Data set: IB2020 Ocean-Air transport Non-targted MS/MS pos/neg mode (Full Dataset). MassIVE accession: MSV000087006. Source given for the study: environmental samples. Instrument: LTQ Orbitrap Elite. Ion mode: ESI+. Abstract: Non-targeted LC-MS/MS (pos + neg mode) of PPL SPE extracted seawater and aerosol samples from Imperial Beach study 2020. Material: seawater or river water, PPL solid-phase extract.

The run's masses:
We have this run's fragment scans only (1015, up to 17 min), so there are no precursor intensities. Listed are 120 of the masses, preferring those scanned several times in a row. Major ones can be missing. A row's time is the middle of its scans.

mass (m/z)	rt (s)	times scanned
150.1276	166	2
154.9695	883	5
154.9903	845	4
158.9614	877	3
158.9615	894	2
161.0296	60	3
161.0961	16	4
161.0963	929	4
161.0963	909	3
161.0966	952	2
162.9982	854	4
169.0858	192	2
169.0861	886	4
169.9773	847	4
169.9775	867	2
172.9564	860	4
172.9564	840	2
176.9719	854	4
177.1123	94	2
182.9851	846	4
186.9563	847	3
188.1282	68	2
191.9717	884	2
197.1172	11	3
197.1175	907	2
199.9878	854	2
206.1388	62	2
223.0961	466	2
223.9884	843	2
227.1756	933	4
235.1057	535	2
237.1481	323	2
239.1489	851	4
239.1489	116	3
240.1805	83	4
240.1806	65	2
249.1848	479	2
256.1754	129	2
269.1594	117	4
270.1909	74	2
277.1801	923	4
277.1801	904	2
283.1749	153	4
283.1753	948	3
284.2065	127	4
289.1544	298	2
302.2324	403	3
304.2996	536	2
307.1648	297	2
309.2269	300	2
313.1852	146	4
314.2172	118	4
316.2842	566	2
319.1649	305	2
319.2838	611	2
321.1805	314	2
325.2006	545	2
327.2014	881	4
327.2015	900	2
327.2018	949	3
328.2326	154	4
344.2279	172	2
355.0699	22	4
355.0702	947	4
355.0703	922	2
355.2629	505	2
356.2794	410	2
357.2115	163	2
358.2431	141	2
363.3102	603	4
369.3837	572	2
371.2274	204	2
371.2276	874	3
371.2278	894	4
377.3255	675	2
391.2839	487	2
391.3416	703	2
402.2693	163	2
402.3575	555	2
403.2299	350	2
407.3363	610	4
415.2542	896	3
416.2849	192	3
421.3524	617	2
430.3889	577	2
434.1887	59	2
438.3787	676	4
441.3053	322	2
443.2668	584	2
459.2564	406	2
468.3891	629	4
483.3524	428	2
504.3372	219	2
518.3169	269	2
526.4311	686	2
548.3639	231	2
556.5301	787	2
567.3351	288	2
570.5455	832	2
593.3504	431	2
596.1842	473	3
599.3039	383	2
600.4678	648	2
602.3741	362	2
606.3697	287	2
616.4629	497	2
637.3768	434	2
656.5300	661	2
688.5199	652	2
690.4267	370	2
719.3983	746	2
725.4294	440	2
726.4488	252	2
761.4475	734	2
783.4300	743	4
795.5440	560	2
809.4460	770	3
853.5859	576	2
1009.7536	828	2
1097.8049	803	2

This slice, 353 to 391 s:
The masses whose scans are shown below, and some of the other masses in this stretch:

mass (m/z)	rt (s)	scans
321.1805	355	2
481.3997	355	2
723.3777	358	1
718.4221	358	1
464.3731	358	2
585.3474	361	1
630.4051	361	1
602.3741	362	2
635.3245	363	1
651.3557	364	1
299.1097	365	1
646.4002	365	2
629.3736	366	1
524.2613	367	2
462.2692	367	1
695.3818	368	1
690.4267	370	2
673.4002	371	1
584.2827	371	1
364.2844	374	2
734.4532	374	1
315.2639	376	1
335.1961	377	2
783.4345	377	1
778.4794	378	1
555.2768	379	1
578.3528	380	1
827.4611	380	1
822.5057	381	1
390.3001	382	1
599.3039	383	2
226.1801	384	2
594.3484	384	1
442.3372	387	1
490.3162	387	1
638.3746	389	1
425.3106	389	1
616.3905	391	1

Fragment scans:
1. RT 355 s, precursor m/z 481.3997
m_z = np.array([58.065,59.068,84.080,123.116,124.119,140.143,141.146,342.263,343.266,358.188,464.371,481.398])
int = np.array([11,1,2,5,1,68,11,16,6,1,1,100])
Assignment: Likely formula C28H52N2O4 ([M+H]+, ion C28H53N2O4+). Estimated probability 0.99.
Assigned peaks:
  481.398 = C28H53N2O4+ (precursor)
  342.263 = C19H36NO4+
  140.143 = C9H18N+
  123.116 = C9H15+
  58.065 = C3H8N+

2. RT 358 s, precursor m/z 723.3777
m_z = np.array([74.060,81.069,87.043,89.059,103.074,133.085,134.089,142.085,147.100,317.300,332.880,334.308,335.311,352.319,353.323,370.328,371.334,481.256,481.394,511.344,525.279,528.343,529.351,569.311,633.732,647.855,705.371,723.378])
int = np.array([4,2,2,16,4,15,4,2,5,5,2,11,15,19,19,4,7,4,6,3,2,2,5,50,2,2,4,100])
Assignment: By mass alone: 89.059 C4H9O2+, 74.060 C3H8NO+. Often a marker: 89.059 (polyethylene glycol unit); isomers are possible. No formula scored well. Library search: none.

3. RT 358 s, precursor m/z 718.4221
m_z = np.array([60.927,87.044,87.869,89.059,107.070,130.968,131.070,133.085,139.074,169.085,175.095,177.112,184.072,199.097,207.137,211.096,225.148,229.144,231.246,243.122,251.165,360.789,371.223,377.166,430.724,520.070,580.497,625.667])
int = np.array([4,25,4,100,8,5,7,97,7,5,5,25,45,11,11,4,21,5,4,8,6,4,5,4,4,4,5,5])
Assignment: By mass alone: 169.085 C9H13O3+, 107.070 C4H11O3+, 89.059 C4H9O2+, 87.044 C4H7O2+. Often a marker: 89.059 (polyethylene glycol unit); isomers are possible. No formula scored well. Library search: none.

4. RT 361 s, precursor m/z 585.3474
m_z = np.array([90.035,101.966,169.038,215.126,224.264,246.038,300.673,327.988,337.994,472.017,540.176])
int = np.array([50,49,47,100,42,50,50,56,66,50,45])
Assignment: The ion is C27H53O13+. This scan alone may not settle the call.

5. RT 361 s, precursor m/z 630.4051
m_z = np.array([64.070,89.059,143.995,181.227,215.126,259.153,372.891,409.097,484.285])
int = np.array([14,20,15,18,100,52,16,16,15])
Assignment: Likely formula C29H56O13 ([M+NH4]+, ion C29H60NO13+). This scan alone may not settle the call. Estimated probability 0.89.
Assigned peaks:
  259.153 = C13H23O5+
  215.126 = C11H19O4+
  89.059 = C4H9O2+

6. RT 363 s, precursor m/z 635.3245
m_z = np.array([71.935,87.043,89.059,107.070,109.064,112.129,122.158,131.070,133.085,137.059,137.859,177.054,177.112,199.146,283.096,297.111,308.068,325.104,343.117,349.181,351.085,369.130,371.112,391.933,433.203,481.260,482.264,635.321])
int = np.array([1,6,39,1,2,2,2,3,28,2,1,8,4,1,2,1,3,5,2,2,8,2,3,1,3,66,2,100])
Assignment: Tentative composition C28H52NaO14+. This ion alone may not settle the call. Estimated probability 0.61.
Assigned peaks:
  635.321 = C28H52NaO14+ (precursor)
  481.260 = C20H42NaO11+
  433.203 = C18H34NaO10+
  177.112 = C8H17O4+
  177.054 = C10H9O3+
  89.059 = C4H9O2+
  87.043 = C4H7O2+

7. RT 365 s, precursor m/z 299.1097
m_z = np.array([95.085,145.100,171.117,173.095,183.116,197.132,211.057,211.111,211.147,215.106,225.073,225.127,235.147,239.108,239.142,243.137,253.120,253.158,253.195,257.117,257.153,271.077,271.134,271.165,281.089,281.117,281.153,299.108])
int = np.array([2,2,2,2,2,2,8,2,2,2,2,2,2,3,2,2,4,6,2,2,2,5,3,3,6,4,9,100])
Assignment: Likely calcium adduct ion: CaC12H23N2O2S+. Estimated probability 0.62.

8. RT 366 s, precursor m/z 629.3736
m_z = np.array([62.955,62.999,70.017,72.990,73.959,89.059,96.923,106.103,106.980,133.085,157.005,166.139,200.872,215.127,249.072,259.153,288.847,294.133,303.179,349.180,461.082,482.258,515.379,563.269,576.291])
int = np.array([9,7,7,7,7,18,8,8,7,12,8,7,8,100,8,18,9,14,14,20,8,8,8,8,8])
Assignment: Likely formula C29H56O14 ([M+H]+, ion C29H57O14+). This scan alone may not settle the call. Estimated probability 0.89.
Assigned peaks:
  303.179 = C15H27O6+
  259.153 = C13H23O5+
  215.127 = C11H19O4+
  89.059 = C4H9O2+
Chance of each structure for C29H56O14 [M+H]+:
  O=C(O)CCCCCCCC(=O)OCCOCCOCCOCCOCCOCCOCCOCCOCCOCCO (in silico) 0.12
  O=C(CCCCCCCC(=O)OCCOCCOCCOCCOCCO)OCCOCCOCCOCCOCCO (in silico) 0.03
  O=C(CCCCCCCC(=O)OCCOCCOCCOCCOCCOCCO)OCCOCCOCCOCCO (in silico) 0.03
  none of these 0.82

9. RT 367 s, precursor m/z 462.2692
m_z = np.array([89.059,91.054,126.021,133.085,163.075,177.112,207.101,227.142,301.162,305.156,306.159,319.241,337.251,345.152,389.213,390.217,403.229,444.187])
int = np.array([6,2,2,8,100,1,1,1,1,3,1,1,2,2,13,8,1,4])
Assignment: Tentative composition C22H40NO9+. The call may need more than this one scan. Estimated probability 0.61.
Assigned peaks:
  163.075 = C10H11O2+
  89.059 = C4H9O2+

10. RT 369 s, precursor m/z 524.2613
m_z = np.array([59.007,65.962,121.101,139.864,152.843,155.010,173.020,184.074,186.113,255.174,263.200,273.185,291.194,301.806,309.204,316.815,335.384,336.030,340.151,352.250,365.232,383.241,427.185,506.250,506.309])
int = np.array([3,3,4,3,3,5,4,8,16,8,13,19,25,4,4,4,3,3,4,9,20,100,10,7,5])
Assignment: Tentative composition C23H43NO10P+. Estimated probability 0.53.
Assigned peaks:
  506.250 = C23H41NO9P+ (H2O lost)
  427.185 = C21H32O7P+
  383.241 = C21H35O6+
  365.232 = C21H33O5+
  291.194 = C18H27O3+
  273.185 = C18H25O2+
  263.200 = C17H27O2+
  255.174 = C18H23O+
  186.113 = C9H16NO3+
  173.020 = C3H10O6P+
  155.010 = C3H8O5P+
  121.101 = C9H13+

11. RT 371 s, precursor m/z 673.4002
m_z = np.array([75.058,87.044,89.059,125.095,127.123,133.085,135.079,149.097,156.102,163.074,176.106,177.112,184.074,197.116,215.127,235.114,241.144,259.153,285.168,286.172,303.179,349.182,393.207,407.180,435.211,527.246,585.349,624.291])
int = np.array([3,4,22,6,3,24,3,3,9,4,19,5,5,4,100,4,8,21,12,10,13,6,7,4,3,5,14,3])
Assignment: Likely formula C31H60O15 ([M+H]+, ion C31H61O15+). Estimated probability 0.89.
Assigned peaks:
  303.179 = C15H27O6+
  285.168 = C15H25O5+
  259.153 = C13H23O5+
  215.127 = C11H19O4+
  197.116 = C11H17O3+
  125.095 = C8H13O+
  89.059 = C4H9O2+
Chance of each structure for C31H60O15 [M+H]+:
  O=C(O)CCCCCCCC(=O)OCCOCCOCCOCCOCCOCCOCCOCCOCCOCCOCCO (in silico) 0.18
  none of these 0.82

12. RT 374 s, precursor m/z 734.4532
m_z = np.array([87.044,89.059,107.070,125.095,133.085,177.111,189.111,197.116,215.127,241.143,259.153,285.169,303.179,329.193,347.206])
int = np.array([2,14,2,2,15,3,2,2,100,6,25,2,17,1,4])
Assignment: Likely formula C33H64O16 ([M+NH4]+, ion C33H68NO16+). Estimated probability 0.87.
Assigned peaks:
  347.206 = C17H31O7+
  303.179 = C15H27O6+
  259.153 = C13H23O5+
  241.143 = C13H21O4+
  215.127 = C11H19O4+
  89.059 = C4H9O2+

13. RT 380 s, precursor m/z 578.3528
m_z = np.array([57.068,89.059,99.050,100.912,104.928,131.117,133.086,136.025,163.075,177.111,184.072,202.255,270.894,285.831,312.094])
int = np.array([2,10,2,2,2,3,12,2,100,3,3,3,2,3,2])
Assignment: By mass alone: 89.059 C4H9O2+. No formula scored well. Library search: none.

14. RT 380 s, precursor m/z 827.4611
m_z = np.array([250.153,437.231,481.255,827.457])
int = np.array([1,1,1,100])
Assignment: Likely formula C37H72O18 ([M+Na]+, ion C37H72NaO18+). This ion alone may not settle the call. Estimated probability 0.88.
Assigned peaks:
  827.457 = C37H72NaO18+ (precursor)
  437.231 = C27H33O5+

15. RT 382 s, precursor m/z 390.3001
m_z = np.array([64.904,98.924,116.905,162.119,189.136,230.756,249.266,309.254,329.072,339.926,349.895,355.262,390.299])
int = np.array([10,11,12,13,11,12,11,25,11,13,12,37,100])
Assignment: Tentative composition C24H40NO3+.

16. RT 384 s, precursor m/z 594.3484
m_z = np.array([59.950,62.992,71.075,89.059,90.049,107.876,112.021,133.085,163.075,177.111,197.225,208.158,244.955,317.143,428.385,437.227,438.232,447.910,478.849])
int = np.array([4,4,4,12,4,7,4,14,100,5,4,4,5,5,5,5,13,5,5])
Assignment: Likely formula C28H48O12 ([M+NH4]+, ion C28H52NO12+). Estimated probability 0.89.
Assigned peaks:
  438.232 = C19H36NO10+
  317.143 = C11H25O10+
  197.225 = C14H29+
  177.111 = C8H17O4+
  163.075 = C10H11O2+
  89.059 = C4H9O2+
Chance of each structure for C28H48O12 [M+NH4]+:
  O=C(Cc1ccccc1)OCCOCCOCCOCCOCCOCCOCCOCCOCCOCCO (in silico) 0.21
  O=C(CCOCCOCCOCCOCCOCCOCCOCCOCCOCCO)OCc1ccccc1 0.04
  none of these 0.75

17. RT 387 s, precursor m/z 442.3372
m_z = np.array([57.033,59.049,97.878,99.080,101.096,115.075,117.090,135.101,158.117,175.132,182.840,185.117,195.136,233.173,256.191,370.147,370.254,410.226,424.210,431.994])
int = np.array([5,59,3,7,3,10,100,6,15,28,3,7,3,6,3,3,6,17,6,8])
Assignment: [M+NH4]+ of C21H44O8, probably PPG (7), CC(O)COC(C)COC(C)COC(C)COC(C)COC(C)COC(C)CO. Estimated probability 0.82.
Assigned peaks:
  233.173 = C12H25O4+
  185.117 = C10H17O3+
  175.132 = C9H19O3+
  158.117 = C8H16NO2+
  135.101 = C6H15O3+
  117.090 = C6H13O2+
  115.075 = C6H11O2+
  99.080 = C6H11O+
  59.049 = C3H7O+
  57.033 = C3H5O+
Chance of each structure for C21H44O8 [M+NH4]+:
  PPG (7), CC(O)COC(C)COC(C)COC(C)COC(C)COC(C)COC(C)CO 0.82
  CC(O)COCC(C)OCC(C)OCC(C)OCC(C)OCC(C)OCC(C)O 0.03
  none of these 0.15

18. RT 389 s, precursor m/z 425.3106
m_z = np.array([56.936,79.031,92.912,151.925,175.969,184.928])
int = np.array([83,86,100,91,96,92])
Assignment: Tentative composition C21H45O8+. This scan alone may not settle the call.

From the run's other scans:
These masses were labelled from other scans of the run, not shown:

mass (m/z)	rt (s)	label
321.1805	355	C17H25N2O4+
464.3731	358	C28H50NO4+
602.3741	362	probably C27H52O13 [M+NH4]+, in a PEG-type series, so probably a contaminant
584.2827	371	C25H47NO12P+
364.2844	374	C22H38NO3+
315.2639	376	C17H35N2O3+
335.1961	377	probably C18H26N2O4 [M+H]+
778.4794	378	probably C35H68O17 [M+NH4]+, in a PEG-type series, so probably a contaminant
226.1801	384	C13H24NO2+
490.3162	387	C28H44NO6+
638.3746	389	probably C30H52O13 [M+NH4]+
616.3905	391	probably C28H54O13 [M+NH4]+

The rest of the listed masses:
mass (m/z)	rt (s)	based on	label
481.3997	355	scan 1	probably C28H52N2O4 [M+H]+
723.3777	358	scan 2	not assigned
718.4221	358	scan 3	not assigned
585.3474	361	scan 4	probably C27H53O13+
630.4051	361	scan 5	probably C29H56O13 [M+NH4]+
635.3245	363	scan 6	tentatively C28H52NaO14+
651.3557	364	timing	probably [M+Na]+ of the molecule that gives 629.3736 (C29H56O14)
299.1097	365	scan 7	probably a calcium adduct ion
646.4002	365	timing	probably [M+NH4]+ of the molecule that gives 629.3736 (C29H56O14)
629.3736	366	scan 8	probably C29H56O14 [M+H]+
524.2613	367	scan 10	tentatively C23H43NO10P+
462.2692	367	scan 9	tentatively C22H40NO9+
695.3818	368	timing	probably [M+Na]+ of the molecule that gives 673.4002 (C31H60O15)
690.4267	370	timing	probably [M+NH4]+ of the molecule that gives 673.4002 (C31H60O15)
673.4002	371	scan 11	probably C31H60O15 [M+H]+
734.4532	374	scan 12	probably C33H64O16 [M+NH4]+, in a PEG-type series, so probably a contaminant
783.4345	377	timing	probably [M+Na]+ of the molecule that gives 778.4794 (C35H68O17), in a PEG-type series, so probably a contaminant
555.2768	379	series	likely an ethoxylated polymer, one of a series 44.026 Da apart in neutral mass
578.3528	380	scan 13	not assigned
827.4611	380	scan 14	probably C37H72O18 [M+Na]+, in a PEG-type series, so probably a contaminant
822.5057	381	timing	probably [M+NH4]+ of the molecule that gives 827.4611 (C37H72O18), in a PEG-type series, so probably a contaminant
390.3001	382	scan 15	tentatively C24H40NO3+
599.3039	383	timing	probably [M+Na]+ of the molecule that gives 594.3484 (C28H48O12)
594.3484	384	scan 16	probably C28H48O12 [M+NH4]+
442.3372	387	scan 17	likely PPG (7), C21H44O8 [M+NH4]+, usually a lab contaminant
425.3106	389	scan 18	tentatively C21H45O8+

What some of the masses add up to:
- At 366 s, 3 masses probably come from one molecule, C29H56O14: 629.3736 [M+H]+, 651.3557 [M+Na]+ and 646.4002 [M+NH4]+.
- At 371 s, 3 masses probably come from one molecule, C31H60O15: 673.4002 [M+H]+, 695.3818 [M+Na]+ and 690.4267 [M+NH4]+.
- At 378 s, 2 masses probably come from one molecule, C35H68O17, in a PEG-type series, so probably a contaminant: 778.4794 [M+NH4]+ and 783.4345 [M+Na]+.
- At 380 s, 2 masses probably come from one molecule, C37H72O18, in a PEG-type series, so probably a contaminant: 827.4611 [M+Na]+ and 822.5057 [M+NH4]+.
- At 384 s, 2 masses probably come from one molecule, C28H48O12: 594.3484 [M+NH4]+ and 599.3039 [M+Na]+.